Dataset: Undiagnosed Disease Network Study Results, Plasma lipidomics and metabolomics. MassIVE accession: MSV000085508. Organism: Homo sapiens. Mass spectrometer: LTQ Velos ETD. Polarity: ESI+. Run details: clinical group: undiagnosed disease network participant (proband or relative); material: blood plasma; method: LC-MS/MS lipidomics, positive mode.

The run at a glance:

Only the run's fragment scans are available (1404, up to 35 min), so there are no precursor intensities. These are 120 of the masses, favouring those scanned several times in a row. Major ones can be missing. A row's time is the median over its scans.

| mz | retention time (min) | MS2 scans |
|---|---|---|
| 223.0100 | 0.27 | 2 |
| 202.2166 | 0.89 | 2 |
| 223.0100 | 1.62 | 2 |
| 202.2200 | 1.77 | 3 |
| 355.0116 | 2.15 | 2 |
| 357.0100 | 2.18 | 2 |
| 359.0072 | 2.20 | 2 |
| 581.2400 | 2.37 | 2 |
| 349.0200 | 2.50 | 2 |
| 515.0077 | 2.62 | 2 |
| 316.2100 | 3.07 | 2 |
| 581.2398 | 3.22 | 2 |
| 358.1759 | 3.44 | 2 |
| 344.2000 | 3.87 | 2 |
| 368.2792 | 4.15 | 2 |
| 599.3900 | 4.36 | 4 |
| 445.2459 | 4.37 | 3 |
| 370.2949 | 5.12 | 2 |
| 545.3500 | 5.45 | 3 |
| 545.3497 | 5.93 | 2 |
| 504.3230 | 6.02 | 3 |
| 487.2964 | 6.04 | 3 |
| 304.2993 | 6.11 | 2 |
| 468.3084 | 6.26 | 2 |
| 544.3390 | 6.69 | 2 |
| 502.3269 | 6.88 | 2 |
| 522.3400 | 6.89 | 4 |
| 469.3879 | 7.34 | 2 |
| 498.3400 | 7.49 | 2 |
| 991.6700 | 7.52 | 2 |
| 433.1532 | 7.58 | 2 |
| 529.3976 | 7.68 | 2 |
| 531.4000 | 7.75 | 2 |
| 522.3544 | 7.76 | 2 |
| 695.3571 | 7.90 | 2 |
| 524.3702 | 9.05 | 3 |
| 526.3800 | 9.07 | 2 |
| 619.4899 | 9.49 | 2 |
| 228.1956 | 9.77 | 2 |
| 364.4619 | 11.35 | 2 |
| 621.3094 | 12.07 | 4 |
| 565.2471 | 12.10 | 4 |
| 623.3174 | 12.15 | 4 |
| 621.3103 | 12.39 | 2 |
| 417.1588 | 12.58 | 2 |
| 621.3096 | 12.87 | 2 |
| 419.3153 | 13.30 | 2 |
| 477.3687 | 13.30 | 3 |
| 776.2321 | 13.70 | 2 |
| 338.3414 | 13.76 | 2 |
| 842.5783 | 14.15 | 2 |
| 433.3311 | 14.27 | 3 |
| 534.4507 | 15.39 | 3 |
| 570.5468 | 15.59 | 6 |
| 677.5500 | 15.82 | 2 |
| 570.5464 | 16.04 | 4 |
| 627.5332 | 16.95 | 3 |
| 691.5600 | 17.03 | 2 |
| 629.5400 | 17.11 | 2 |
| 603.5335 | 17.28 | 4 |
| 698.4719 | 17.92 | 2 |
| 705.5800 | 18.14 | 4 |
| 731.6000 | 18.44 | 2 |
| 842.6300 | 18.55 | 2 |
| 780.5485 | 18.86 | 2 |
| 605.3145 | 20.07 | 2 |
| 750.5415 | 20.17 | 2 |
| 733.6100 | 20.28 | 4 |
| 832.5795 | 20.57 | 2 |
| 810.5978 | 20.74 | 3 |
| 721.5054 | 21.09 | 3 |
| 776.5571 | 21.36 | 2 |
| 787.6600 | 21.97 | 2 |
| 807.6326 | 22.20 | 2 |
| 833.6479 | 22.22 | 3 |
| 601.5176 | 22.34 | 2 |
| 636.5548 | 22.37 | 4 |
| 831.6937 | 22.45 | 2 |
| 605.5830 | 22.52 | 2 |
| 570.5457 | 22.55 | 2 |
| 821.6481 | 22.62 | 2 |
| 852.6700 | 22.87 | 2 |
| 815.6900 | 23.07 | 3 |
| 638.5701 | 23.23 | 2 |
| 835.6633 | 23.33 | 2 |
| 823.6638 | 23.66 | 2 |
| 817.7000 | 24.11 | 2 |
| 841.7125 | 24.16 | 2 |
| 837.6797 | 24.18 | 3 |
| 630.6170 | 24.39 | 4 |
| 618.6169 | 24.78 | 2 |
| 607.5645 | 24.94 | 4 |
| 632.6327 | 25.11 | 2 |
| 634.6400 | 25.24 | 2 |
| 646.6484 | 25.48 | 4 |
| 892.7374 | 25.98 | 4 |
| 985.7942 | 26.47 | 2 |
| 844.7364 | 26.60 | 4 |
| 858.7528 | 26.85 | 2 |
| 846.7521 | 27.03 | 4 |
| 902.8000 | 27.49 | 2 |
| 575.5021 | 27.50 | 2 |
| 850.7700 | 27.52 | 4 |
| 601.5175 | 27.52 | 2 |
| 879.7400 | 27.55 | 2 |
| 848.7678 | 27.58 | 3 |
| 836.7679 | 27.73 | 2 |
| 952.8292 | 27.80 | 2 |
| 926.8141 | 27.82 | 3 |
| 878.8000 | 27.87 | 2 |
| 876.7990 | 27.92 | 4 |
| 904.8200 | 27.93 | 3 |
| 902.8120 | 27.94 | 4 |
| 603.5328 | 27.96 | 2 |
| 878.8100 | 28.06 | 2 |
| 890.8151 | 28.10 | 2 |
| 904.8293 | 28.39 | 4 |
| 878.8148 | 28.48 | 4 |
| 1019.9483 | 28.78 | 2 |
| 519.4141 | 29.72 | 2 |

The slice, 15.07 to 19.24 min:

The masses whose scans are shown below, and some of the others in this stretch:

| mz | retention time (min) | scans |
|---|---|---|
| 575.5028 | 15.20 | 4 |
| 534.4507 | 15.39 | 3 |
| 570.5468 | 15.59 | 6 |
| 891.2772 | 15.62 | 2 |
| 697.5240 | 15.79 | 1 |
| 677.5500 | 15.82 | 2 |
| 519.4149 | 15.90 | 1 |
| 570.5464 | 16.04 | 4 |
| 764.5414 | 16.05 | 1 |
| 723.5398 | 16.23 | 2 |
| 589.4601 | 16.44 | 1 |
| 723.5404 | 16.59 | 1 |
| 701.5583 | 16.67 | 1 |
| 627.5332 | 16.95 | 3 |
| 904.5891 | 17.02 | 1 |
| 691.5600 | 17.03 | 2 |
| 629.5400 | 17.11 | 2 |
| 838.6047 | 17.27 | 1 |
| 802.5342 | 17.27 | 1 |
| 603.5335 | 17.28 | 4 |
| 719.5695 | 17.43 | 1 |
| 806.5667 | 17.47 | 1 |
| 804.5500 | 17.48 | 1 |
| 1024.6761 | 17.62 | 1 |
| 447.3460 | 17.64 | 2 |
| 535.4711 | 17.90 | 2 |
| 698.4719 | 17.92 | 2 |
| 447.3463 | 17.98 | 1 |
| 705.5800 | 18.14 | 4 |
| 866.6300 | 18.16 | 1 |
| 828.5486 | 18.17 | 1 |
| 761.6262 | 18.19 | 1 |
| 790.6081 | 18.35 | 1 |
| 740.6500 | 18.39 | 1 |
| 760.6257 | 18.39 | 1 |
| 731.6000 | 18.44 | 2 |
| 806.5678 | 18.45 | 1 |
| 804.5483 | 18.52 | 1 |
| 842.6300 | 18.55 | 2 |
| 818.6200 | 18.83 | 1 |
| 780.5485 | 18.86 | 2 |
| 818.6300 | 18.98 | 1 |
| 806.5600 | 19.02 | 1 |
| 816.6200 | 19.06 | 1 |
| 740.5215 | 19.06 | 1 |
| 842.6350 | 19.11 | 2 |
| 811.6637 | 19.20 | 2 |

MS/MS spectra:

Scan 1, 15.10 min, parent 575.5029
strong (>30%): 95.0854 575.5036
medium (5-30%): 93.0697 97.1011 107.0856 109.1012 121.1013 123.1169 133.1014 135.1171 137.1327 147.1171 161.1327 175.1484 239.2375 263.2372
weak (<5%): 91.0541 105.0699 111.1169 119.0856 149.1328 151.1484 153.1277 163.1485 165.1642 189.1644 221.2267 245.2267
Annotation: The ion is C37H67O4+. (p = 0.99).
Fragment ions: m/z 575.5036 C37H67O4+ (precursor); m/z 263.2372 C18H31O+; m/z 245.2267 C18H29+; m/z 239.2375 C16H31O+; m/z 221.2267 C16H29+; m/z 189.1644 C14H21+; m/z 175.1484 C13H19+; m/z 165.1642 C12H21+; m/z 163.1485 C12H19+; m/z 161.1327 C12H17+; m/z 153.1277 C10H17O+; m/z 151.1484 C11H19+; m/z 149.1328 C11H17+; m/z 147.1171 C11H15+; m/z 137.1327 C10H17+; m/z 135.1171 C10H15+; m/z 133.1014 C10H13+; m/z 123.1169 C9H15+; m/z 121.1013 C9H13+; m/z 119.0856 C9H11+; m/z 111.1169 C8H15+; m/z 109.1012 C8H13+; m/z 107.0856 C8H11+; m/z 105.0699 C8H9+; m/z 97.1011 C7H13+; m/z 95.0854 C7H11+; m/z 93.0697 C7H9+; m/z 91.0541 C7H7+

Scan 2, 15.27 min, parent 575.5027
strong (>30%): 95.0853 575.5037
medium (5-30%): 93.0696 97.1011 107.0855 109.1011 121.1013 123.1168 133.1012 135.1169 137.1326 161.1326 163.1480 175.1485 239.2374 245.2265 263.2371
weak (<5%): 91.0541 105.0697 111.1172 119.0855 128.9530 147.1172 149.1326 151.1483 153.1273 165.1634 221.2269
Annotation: The ion is C37H67O4+. (p = 0.99).
Fragment ions: m/z 575.5037 C37H67O4+ (precursor); m/z 263.2371 C18H31O+; m/z 245.2265 C18H29+; m/z 239.2374 C16H31O+; m/z 221.2269 C16H29+; m/z 175.1485 C13H19+; m/z 165.1634 C12H21+; m/z 163.1480 C12H19+; m/z 161.1326 C12H17+; m/z 153.1273 C10H17O+; m/z 151.1483 C11H19+; m/z 149.1326 C11H17+; m/z 147.1172 C11H15+; m/z 137.1326 C10H17+; m/z 135.1169 C10H15+; m/z 133.1012 C10H13+; m/z 123.1168 C9H15+; m/z 121.1013 C9H13+; m/z 119.0855 C9H11+; m/z 111.1172 C8H15+; m/z 109.1011 C8H13+; m/z 107.0855 C8H11+; m/z 105.0697 C8H9+; m/z 97.1011 C7H13+; m/z 95.0853 C7H11+; m/z 93.0696 C7H9+; m/z 91.0541 C7H7+

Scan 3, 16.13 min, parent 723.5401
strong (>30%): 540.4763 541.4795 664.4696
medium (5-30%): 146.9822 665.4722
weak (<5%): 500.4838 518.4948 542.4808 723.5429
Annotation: Ion C39H77N2NaO6P+, likely [M+Na]+ of C39H77N2O6P; structure open. (p = 0.99).
Fragment ions: m/z 723.5429 C39H77N2NaO6P+ (precursor); m/z 664.4696 C36H68NNaO6P+; m/z 146.9822 C2H5NaO4P+

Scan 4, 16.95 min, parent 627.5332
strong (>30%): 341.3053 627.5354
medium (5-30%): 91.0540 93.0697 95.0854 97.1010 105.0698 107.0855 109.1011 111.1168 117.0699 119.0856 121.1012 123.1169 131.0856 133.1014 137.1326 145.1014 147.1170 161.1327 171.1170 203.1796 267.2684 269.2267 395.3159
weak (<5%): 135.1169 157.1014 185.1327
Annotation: Tentative composition C41H71O4+.
Fragment ions: m/z 627.5354 C41H71O4+ (precursor); m/z 395.3159 C24H43O4+; m/z 341.3053 C21H41O3+; m/z 269.2267 C20H29+; m/z 267.2684 C18H35O+; m/z 203.1796 C15H23+; m/z 185.1327 C14H17+; m/z 171.1170 C13H15+; m/z 161.1327 C12H17+; m/z 157.1014 C12H13+; m/z 147.1170 C11H15+; m/z 145.1014 C11H13+; m/z 137.1326 C10H17+; m/z 135.1169 C10H15+; m/z 133.1014 C10H13+; m/z 131.0856 C10H11+; m/z 123.1169 C9H15+; m/z 121.1012 C9H13+; m/z 119.0856 C9H11+; m/z 117.0699 C9H9+; m/z 111.1168 C8H15+; m/z 109.1011 C8H13+; m/z 107.0855 C8H11+; m/z 105.0698 C8H9+; m/z 97.1010 C7H13+; m/z 95.0854 C7H11+; m/z 93.0697 C7H9+; m/z 91.0540 C7H7+

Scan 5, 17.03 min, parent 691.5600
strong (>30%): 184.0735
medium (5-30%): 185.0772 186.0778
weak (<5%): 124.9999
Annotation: Reads as inorganic or metal-containing ion. A better scan would help confirm this. (p = 0.76)

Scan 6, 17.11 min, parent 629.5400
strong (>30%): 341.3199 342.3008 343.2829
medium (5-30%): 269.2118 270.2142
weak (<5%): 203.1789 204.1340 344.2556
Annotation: The ion is C41H71O4+. What was isolated is the M+2 isotope of that ion. (p = 0.91)

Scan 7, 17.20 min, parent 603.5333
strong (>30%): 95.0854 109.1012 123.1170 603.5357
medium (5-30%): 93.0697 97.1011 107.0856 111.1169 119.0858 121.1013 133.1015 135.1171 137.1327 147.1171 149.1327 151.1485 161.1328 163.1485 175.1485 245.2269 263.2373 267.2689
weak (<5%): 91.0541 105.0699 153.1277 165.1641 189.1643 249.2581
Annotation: Ion C39H71O4+, likely [M+H-H2O]+ of C39H72O5; structure open. (p = 0.92). Likely class: Glycerolipids.
Fragment ions: m/z 603.5357 C39H71O4+ (precursor); m/z 267.2689 C18H35O+; m/z 263.2373 C18H31O+; m/z 249.2581 C18H33+; m/z 245.2269 C18H29+; m/z 189.1643 C14H21+; m/z 175.1485 C13H19+; m/z 163.1485 C12H19+; m/z 161.1328 C12H17+; m/z 153.1277 C10H17O+; m/z 151.1485 C11H19+; m/z 149.1327 C11H17+; m/z 147.1171 C11H15+; m/z 137.1327 C10H17+; m/z 135.1171 C10H15+; m/z 133.1015 C10H13+; m/z 123.1170 C9H15+; m/z 121.1013 C9H13+; m/z 119.0858 C9H11+; m/z 111.1169 C8H15+; m/z 109.1012 C8H13+; m/z 107.0856 C8H11+; m/z 105.0699 C8H9+; m/z 97.1011 C7H13+; m/z 95.0854 C7H11+; m/z 93.0697 C7H9+; m/z 91.0541 C7H7+

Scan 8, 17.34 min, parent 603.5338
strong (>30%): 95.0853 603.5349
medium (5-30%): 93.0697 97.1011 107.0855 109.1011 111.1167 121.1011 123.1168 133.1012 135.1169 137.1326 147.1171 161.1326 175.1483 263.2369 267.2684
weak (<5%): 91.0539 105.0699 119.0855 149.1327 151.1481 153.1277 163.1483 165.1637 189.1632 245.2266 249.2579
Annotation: Ion C39H71O4+, likely [M+H-H2O]+ of C39H72O5; structure open. (p = 0.92).
Fragment ions: m/z 603.5349 C39H71O4+ (precursor); m/z 267.2684 C18H35O+; m/z 263.2369 C18H31O+; m/z 249.2579 C18H33+; m/z 245.2266 C18H29+; m/z 189.1632 C14H21+; m/z 175.1483 C13H19+; m/z 165.1637 C12H21+; m/z 163.1483 C12H19+; m/z 161.1326 C12H17+; m/z 153.1277 C10H17O+; m/z 151.1481 C11H19+; m/z 149.1327 C11H17+; m/z 147.1171 C11H15+; m/z 137.1326 C10H17+; m/z 135.1169 C10H15+; m/z 133.1012 C10H13+; m/z 123.1168 C9H15+; m/z 121.1011 C9H13+; m/z 119.0855 C9H11+; m/z 111.1167 C8H15+; m/z 109.1011 C8H13+; m/z 107.0855 C8H11+; m/z 105.0699 C8H9+; m/z 97.1011 C7H13+; m/z 95.0853 C7H11+; m/z 93.0697 C7H9+; m/z 91.0539 C7H7+

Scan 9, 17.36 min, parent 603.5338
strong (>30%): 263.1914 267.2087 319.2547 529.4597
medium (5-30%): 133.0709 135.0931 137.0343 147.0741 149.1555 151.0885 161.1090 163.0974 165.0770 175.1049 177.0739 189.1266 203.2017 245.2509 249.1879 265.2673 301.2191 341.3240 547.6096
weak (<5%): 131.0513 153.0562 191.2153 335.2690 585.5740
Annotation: Tentative composition C39H71O4+.

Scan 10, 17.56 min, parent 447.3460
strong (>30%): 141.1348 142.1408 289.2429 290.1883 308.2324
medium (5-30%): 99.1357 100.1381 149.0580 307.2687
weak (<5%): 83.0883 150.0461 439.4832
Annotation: Tentative composition C28H47O4+. A better scan would help confirm this. Some main peaks are unassigned, so the spectrum may be mixed.

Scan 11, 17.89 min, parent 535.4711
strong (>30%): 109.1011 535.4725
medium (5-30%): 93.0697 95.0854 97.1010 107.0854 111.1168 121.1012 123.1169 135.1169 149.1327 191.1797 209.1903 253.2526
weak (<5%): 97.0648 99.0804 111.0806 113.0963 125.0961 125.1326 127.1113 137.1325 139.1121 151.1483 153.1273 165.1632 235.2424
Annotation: The ion is C34H63O4+. (p = 0.95).
Fragment ions: m/z 535.4725 C34H63O4+ (precursor); m/z 253.2526 C17H33O+; m/z 235.2424 C17H31+; m/z 209.1903 C14H25O+; m/z 191.1797 C14H23+; m/z 153.1273 C10H17O+; m/z 151.1483 C11H19+; m/z 149.1327 C11H17+; m/z 139.1121 C9H15O+; m/z 137.1325 C10H17+; m/z 135.1169 C10H15+; m/z 125.1326 C9H17+; m/z 123.1169 C9H15+; m/z 121.1012 C9H13+; m/z 111.1168 C8H15+; m/z 111.0806 C7H11O+; m/z 109.1011 C8H13+; m/z 107.0854 C8H11+; m/z 99.0804 C6H11O+; m/z 97.1010 C7H13+; m/z 97.0648 C6H9O+; m/z 95.0854 C7H11+; m/z 93.0697 C7H9+

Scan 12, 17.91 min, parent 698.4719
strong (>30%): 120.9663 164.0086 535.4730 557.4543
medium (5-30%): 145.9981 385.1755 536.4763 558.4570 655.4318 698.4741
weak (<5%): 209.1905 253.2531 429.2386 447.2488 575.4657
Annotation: Ion C36H70NNaO8P+, likely [M+Na]+ of C36H70NO8P; structure open. (p = 0.99).
Fragment ions: m/z 698.4741 C36H70NNaO8P+ (precursor); m/z 655.4318 C34H65NaO8P+; m/z 557.4543 C34H62NaO4+; m/z 535.4730 C34H63O4+; m/z 385.1755 C17H31NaO6P+; m/z 164.0086 C2H8NNaO4P+; m/z 145.9981 C2H6NNaO3P+

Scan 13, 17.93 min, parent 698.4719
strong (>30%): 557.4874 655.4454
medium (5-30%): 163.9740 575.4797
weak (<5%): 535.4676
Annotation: The ion is C36H70NNaO8P+. A better scan would help confirm this. Some main peaks are unassigned, so the spectrum may be mixed.

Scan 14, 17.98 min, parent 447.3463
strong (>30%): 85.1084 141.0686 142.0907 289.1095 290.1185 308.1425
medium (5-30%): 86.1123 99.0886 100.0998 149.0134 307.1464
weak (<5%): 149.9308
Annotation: Tentative composition C28H47O4+. A better scan would help confirm this. Some main peaks are unassigned, so the spectrum may be mixed.

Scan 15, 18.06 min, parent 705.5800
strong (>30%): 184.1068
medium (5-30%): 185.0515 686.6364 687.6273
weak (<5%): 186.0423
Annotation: Tentative composition C40H82O7P+. A better scan would help confirm this. Some main peaks are unassigned, so the spectrum may be mixed.

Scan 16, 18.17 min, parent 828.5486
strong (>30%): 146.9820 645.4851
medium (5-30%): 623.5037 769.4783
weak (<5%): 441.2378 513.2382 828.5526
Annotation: Ion C46H80NNaO8P+, likely [M+Na]+ of C46H80NO8P; structure open. (p = 0.98).
Fragment ions: m/z 828.5526 C46H80NNaO8P+ (precursor); m/z 769.4783 C43H71NaO8P+; m/z 513.2382 C27H39NaO6P+; m/z 146.9820 C2H5NaO4P+

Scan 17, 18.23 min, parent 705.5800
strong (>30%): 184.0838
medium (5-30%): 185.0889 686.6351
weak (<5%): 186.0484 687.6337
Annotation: Tentative composition C40H82O7P+. A better scan would help confirm this. Some main peaks are unassigned, so the spectrum may be mixed.

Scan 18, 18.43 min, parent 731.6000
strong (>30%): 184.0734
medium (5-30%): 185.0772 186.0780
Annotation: The ion is C41H84N2O6P+. (p = 1.00).
Fragment ions: m/z 184.0734 C5H15NO4P+

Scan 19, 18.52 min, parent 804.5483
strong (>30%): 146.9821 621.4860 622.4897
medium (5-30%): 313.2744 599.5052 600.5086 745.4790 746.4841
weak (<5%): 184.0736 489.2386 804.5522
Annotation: Ion C44H80NNaO8P+, likely [M+Na]+ of C44H80NO8P; structure open. (p = 0.94). Likely class: Glycerophospholipids.
Fragment ions: m/z 804.5522 C44H80NNaO8P+ (precursor); m/z 745.4790 C41H71NaO8P+; m/z 599.5052 C39H67O4+; m/z 489.2386 C25H39NaO6P+; m/z 313.2744 C19H37O3+; m/z 146.9821 C2H5NaO4P+

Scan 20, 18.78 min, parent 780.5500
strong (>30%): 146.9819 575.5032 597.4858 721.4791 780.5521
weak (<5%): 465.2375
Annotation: Ion C42H80NNaO8P+, likely [M+Na]+ of C42H80NO8P; structure open. (p = 0.83).
Fragment ions: m/z 780.5521 C42H80NNaO8P+ (precursor); m/z 721.4791 C39H71NaO8P+; m/z 465.2375 C23H39NaO6P+; m/z 146.9819 C2H5NaO4P+

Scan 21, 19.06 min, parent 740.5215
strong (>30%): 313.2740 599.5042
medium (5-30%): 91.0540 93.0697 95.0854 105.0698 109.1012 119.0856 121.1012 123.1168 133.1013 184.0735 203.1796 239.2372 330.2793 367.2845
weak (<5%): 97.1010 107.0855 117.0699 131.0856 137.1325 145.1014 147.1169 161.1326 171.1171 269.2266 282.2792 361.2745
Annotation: The ion is C41H75NO8P+. (p = 1.00). Likely class: Glycerophospholipids.
Fragment ions: m/z 599.5042 C39H67O4+; m/z 367.2845 C22H39O4+; m/z 361.2745 C23H37O3+; m/z 330.2793 C22H36NO+; m/z 313.2740 C19H37O3+; m/z 269.2266 C20H29+; m/z 239.2372 C16H31O+; m/z 203.1796 C15H23+; m/z 184.0735 C5H15NO4P+; m/z 147.1169 C11H15+; m/z 133.1013 C10H13+; m/z 131.0856 C10H11+; m/z 123.1168 C9H15+; m/z 121.1012 C9H13+; m/z 119.0856 C9H11+; m/z 117.0699 C9H9+; m/z 109.1012 C8H13+; m/z 107.0855 C8H11+; m/z 105.0698 C8H9+; m/z 95.0854 C7H11+; m/z 93.0697 C7H9+; m/z 91.0540 C7H7+

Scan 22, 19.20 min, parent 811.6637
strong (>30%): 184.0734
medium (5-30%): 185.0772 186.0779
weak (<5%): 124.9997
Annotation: [M+H]+ of SM 42:3;O2, C47H91N2O6P (rule-based lipid annotation). Sum composition; the individual chains are not resolved.
Fragment ions: m/z 184.0734 C5H15NO4P+

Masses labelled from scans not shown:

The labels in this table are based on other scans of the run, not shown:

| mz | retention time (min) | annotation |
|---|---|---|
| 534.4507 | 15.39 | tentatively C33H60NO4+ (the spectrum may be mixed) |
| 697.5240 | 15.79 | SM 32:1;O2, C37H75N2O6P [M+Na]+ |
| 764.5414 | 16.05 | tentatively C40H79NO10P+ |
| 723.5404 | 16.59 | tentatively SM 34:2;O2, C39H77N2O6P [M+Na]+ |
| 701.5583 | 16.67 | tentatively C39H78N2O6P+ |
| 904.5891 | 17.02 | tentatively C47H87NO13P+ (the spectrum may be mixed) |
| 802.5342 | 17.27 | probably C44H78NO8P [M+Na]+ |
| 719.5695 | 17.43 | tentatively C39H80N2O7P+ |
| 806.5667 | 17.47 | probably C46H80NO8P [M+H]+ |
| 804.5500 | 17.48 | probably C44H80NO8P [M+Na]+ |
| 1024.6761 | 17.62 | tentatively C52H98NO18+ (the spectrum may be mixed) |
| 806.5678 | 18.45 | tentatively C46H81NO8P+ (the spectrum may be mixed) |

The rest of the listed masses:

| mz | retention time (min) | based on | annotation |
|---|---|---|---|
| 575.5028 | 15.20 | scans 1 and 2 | C37H67O4+ |
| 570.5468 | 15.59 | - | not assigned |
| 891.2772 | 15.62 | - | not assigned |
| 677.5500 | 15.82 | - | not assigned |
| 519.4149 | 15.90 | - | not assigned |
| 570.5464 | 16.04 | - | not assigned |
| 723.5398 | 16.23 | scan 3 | probably C39H77N2O6P [M+Na]+ |
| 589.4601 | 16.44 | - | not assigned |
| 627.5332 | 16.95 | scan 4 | tentatively C41H71O4+ |
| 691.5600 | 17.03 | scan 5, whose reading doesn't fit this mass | not assigned |
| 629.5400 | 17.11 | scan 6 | perhaps an isotope peak of C41H71O4+ |
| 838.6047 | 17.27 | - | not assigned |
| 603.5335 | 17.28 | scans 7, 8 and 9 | probably C39H72O5 [M+H-H2O]+ |
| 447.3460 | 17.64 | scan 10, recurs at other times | tentatively C28H47O4+ (the spectrum may be mixed) (perhaps background, or a peak's tail) |
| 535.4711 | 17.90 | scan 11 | C34H63O4+ |
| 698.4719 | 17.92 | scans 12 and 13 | probably C36H70NO8P [M+Na]+ |
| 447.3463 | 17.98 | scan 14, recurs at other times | tentatively C28H47O4+ (the spectrum may be mixed) (perhaps background, or a peak's tail) |
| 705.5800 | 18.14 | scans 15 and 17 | tentatively C40H82O7P+ (the spectrum may be mixed) |
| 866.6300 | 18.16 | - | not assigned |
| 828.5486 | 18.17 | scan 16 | probably C46H80NO8P [M+Na]+ |
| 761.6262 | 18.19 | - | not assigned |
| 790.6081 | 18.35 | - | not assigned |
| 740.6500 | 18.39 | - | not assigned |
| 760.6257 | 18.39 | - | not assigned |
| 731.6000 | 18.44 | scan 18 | C41H84N2O6P+ |
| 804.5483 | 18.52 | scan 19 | probably C44H80NO8P [M+Na]+ |
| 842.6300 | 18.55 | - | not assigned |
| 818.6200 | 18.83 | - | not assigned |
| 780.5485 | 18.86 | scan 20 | probably C42H80NO8P [M+Na]+ |
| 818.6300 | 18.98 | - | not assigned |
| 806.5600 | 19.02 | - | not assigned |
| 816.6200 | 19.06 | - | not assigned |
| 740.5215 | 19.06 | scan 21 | C41H75NO8P+ |
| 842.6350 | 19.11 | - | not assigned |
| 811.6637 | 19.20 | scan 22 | SM 42:3;O2, C47H91N2O6P [M+H]+ |